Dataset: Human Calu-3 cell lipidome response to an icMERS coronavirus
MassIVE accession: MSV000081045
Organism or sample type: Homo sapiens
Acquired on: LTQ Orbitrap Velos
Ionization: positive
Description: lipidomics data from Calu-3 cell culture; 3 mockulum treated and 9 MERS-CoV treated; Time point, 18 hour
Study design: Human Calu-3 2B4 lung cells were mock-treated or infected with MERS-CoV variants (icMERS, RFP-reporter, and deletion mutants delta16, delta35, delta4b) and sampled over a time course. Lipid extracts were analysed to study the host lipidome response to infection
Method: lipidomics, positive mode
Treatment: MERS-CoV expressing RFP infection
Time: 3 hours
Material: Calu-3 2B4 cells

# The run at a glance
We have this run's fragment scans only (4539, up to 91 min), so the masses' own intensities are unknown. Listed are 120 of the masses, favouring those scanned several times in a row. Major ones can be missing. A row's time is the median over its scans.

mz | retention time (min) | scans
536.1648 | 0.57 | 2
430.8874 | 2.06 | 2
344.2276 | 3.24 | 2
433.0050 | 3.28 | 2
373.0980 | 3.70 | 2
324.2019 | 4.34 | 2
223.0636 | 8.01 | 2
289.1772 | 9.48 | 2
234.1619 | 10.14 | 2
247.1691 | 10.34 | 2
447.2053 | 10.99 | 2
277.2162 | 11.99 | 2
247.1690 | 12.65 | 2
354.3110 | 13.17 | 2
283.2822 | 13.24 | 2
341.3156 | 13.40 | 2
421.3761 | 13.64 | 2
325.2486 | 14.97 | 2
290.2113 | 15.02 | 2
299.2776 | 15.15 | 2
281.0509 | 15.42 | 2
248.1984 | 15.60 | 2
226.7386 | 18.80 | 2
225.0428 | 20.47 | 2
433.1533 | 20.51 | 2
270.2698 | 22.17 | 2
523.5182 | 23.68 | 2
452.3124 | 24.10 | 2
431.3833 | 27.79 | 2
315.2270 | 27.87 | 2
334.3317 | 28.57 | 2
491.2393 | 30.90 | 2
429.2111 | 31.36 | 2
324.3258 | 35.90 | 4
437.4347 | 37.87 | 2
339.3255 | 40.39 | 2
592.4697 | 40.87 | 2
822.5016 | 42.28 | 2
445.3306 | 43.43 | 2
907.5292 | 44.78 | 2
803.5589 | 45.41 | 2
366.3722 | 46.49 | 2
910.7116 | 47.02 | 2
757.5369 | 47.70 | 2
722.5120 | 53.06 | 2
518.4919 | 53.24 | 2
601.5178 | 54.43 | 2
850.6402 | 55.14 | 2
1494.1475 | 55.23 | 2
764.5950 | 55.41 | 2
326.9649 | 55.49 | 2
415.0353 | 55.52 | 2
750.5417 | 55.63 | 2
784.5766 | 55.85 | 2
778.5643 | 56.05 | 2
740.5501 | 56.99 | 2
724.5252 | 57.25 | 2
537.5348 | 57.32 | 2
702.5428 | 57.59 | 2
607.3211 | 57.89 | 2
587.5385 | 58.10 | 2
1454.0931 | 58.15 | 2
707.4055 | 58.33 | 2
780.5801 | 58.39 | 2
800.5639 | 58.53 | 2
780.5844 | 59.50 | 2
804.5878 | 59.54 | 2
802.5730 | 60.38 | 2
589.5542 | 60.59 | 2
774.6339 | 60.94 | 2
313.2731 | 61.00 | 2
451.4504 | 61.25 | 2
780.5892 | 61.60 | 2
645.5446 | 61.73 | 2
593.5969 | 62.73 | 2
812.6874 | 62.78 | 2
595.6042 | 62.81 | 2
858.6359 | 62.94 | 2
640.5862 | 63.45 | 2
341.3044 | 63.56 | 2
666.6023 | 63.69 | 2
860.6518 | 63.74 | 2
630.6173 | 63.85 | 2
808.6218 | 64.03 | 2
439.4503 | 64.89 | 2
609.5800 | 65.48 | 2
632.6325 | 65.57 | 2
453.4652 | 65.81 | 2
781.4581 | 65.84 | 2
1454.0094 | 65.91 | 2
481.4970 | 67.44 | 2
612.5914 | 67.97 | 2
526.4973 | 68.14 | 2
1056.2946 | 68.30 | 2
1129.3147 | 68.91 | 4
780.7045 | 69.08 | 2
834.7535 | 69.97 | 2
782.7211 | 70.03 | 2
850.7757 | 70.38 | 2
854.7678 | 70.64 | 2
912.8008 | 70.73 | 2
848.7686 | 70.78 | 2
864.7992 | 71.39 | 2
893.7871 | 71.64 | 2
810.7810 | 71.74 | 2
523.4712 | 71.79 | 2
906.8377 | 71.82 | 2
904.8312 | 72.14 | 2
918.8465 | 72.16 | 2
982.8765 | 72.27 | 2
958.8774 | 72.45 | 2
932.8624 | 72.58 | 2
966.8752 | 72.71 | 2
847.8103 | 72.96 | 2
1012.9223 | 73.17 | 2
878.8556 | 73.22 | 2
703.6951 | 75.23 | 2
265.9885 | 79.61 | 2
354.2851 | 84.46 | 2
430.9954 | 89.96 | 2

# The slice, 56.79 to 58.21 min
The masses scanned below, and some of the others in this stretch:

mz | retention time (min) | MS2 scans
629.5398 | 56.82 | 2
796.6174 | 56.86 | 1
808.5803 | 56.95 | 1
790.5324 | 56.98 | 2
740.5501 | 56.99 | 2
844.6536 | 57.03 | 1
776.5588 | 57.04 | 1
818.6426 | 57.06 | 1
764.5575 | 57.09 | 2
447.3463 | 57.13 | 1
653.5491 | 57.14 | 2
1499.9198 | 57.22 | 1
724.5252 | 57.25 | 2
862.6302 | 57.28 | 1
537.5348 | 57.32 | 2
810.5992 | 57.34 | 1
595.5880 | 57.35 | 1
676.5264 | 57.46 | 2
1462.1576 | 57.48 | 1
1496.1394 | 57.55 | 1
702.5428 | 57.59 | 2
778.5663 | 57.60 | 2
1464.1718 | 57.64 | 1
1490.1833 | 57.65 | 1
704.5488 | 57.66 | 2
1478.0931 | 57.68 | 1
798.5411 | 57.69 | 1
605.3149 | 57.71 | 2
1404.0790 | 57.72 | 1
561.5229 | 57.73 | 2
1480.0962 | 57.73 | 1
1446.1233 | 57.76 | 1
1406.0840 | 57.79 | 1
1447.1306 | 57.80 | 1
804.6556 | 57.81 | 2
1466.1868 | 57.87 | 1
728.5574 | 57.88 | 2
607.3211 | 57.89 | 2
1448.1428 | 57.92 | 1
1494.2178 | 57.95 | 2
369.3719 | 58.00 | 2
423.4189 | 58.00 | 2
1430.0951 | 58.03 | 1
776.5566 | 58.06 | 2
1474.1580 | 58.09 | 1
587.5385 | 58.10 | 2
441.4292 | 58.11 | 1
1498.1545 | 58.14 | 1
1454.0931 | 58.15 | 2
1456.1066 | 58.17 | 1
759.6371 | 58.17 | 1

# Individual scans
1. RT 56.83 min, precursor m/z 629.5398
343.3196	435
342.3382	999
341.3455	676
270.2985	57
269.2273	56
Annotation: Ion formula probably C41H71O4+. The selected precursor is its M+2 isotope peak.

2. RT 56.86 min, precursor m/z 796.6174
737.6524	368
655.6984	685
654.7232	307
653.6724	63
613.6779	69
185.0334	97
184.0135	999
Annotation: A weak lead: PC 38:2, C46H88NO8P, [M+H-H2O]+.

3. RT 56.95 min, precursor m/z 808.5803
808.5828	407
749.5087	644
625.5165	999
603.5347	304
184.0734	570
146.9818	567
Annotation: Neutral losses: C3H9N to 749.5087. Ion formula probably C44H84NNaO8P+. Confidence 0.77.

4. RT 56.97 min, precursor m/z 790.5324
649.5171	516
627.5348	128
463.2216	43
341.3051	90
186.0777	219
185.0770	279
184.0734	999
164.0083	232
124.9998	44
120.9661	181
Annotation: Ion formula probably C43H78NNaO8P+. A better scan would help confirm this. Confidence 0.79.

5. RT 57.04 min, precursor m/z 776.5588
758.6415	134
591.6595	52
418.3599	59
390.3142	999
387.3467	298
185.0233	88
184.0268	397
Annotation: Ion formula probably C45H79NO7P+. A better scan would help confirm this. Confidence 0.77.

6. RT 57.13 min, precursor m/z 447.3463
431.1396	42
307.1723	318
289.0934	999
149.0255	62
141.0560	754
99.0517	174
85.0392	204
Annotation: Ion formula probably C28H47O4+. A better scan would help confirm this. Much of the strong signal is not assigned to this ion.

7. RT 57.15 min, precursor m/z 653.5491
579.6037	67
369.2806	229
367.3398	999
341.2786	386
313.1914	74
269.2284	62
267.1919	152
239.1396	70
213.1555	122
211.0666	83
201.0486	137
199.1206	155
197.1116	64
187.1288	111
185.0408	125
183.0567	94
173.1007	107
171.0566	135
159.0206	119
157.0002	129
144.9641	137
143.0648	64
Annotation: The ion is C43H73O4+. A better scan would help confirm this.

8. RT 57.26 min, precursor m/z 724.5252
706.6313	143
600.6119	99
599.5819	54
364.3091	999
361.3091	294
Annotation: Ion formula probably C41H75NO7P+. Confidence 0.72.

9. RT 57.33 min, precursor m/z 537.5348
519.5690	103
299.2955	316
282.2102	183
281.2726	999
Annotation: Ion formula probably C34H69N2O2+. A better scan would help confirm this.

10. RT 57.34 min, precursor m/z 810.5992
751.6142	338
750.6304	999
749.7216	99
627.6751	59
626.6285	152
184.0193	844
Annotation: The ion is C46H85NO8P+. A better scan would help confirm this.

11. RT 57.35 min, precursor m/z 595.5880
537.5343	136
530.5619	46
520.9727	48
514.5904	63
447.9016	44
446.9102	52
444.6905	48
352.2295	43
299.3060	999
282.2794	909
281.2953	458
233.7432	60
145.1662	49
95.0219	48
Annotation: Formula candidates: C36H75N4O2+, score 0.33. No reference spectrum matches.

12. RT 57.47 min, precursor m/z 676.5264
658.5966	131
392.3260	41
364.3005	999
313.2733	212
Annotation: Ion formula probably C37H75NO7P+. Confidence 0.81. Likely class: Glycerophospholipids.

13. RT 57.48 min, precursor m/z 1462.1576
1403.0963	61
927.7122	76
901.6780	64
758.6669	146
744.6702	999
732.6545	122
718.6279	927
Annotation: Ion formula probably C80H164N2NaO14P2+. This ion alone may not settle the call. Much of the strong signal is not assigned to this ion.

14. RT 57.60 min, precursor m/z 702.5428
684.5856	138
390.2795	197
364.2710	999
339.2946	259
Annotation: Ion formula probably C39H77NO7P+.

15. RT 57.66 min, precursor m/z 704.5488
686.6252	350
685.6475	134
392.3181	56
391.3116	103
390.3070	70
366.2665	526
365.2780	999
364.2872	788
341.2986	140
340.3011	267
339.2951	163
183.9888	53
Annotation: Ion formula probably C39H77NO7P+. The selected precursor is its M+2 isotope peak.

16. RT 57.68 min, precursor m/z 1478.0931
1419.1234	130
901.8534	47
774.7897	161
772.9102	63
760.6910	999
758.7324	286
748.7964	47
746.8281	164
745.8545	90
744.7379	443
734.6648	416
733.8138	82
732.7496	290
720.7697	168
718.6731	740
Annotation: Ion formula probably C82H156N2NaO14P2+. This ion alone may not settle the call. Much of the strong signal is not assigned to this ion.

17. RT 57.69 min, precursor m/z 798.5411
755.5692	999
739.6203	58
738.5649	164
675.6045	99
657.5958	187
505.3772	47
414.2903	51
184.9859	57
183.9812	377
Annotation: The ion is C45H78NNaO7P+. A better scan would help confirm this.

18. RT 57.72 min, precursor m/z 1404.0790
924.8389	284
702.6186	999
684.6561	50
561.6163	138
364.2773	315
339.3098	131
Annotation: Ion formula probably C78H153N2O14P2+. This ion alone may not settle the call. Much of the strong signal is not assigned to this ion.

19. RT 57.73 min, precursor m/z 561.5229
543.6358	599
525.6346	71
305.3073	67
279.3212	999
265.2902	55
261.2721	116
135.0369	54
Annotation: Ion formula probably C37H69O3+. A better scan would help confirm this. Much of the strong signal is not assigned to this ion.

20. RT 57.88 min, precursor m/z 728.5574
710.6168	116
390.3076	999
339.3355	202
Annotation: Ion formula probably C41H79NO7P+. A better scan would help confirm this.

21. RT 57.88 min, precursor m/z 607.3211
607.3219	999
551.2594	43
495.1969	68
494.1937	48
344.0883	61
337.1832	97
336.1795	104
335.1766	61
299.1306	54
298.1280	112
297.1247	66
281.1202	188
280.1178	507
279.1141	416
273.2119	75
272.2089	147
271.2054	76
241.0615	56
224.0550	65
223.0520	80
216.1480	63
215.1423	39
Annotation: Ion formula probably C33H51O6P2+. The selected precursor is its M+2 isotope peak.

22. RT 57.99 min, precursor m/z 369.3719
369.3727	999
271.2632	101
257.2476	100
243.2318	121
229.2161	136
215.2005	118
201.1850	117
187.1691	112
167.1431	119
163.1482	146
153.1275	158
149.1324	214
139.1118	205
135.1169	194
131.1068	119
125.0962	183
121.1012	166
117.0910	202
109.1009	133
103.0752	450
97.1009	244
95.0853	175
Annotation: Assigned product ions: 103.0752 C5H11O2+, 97.1009 C7H13+. Ion formula probably C24H49O2+. Confidence 0.89.

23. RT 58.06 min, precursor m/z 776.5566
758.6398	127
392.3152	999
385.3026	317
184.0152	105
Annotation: A weak lead: PE 40:5, C45H80NO8P, [M+H-H2O]+. A better scan would help confirm this. Confidence 0.65.

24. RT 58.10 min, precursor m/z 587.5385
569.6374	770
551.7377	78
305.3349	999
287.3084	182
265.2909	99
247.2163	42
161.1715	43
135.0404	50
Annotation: Ion formula probably C39H71O3+. A better scan would help confirm this. Much of the strong signal is not assigned to this ion.

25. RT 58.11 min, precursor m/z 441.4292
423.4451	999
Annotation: Ion formula probably C28H57O3+. This ion alone may not settle the call. Much of the strong signal is not assigned to this ion.

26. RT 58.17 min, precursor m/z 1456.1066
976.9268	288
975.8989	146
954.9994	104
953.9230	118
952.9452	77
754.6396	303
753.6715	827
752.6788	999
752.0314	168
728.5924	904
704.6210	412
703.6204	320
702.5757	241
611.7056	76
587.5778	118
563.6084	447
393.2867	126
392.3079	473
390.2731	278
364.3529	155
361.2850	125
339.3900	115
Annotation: Ion formula probably C82H157N2O14P2+. This ion alone may not settle the call. Much of the strong signal is not assigned to this ion.

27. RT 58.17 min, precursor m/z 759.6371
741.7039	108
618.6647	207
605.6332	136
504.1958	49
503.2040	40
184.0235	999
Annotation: Ion formula probably C43H88N2O6P+. A better scan would help confirm this.

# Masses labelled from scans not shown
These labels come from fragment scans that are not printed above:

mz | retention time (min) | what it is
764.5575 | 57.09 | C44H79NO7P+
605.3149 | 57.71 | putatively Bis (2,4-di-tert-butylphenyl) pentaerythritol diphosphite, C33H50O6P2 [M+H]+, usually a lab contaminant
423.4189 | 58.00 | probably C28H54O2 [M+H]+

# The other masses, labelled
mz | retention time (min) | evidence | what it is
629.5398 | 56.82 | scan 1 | perhaps an isotope peak of C41H71O4+
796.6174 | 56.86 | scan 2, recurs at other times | tentatively PC 38:2, C46H88NO8P [M+H-H2O]+ (perhaps background, or a peak's tail)
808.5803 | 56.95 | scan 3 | tentatively C44H84NNaO8P+
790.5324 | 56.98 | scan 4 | tentatively C43H78NNaO8P+
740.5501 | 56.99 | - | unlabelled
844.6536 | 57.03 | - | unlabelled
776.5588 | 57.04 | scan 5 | tentatively C45H79NO7P+
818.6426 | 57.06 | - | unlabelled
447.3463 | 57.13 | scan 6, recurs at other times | tentatively C28H47O4+ (the spectrum may be mixed) (perhaps background, or a peak's tail)
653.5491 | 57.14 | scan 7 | probably C43H73O4+
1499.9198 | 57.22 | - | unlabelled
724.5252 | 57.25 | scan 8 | tentatively C41H75NO7P+
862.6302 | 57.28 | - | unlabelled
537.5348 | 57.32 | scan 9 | tentatively C34H69N2O2+
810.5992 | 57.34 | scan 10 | probably C46H85NO8P+
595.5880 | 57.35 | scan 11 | unlabelled
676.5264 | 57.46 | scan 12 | tentatively C37H75NO7P+
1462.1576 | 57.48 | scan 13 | tentatively C80H164N2NaO14P2+ (the spectrum may be mixed)
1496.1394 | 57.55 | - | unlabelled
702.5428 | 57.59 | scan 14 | tentatively C39H77NO7P+
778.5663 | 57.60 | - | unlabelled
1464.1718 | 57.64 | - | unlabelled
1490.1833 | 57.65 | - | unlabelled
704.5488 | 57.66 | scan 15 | perhaps an isotope peak of C39H77NO7P+
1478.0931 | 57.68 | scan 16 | tentatively C82H156N2NaO14P2+ (the spectrum may be mixed)
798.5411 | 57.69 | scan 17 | probably C45H78NNaO7P+
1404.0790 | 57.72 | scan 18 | tentatively C78H153N2O14P2+ (the spectrum may be mixed)
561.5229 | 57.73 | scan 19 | tentatively C37H69O3+ (the spectrum may be mixed)
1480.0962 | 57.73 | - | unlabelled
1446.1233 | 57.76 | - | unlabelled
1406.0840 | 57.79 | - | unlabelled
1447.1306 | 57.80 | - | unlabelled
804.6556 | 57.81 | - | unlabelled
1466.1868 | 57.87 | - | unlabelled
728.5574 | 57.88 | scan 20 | tentatively C41H79NO7P+
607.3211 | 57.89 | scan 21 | perhaps an isotope peak of C33H51O6P2+
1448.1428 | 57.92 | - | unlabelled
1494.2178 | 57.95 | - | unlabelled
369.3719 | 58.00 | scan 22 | tentatively C24H49O2+
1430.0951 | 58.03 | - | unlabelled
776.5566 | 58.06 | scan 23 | tentatively PE 40:5, C45H80NO8P [M+H-H2O]+
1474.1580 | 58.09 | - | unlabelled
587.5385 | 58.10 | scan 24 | tentatively C39H71O3+ (the spectrum may be mixed)
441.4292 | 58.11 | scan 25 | tentatively C28H57O3+ (the spectrum may be mixed)
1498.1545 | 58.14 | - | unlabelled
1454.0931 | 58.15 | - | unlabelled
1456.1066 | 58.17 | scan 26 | tentatively C82H157N2O14P2+ (the spectrum may be mixed)
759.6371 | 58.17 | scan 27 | tentatively C43H88N2O6P+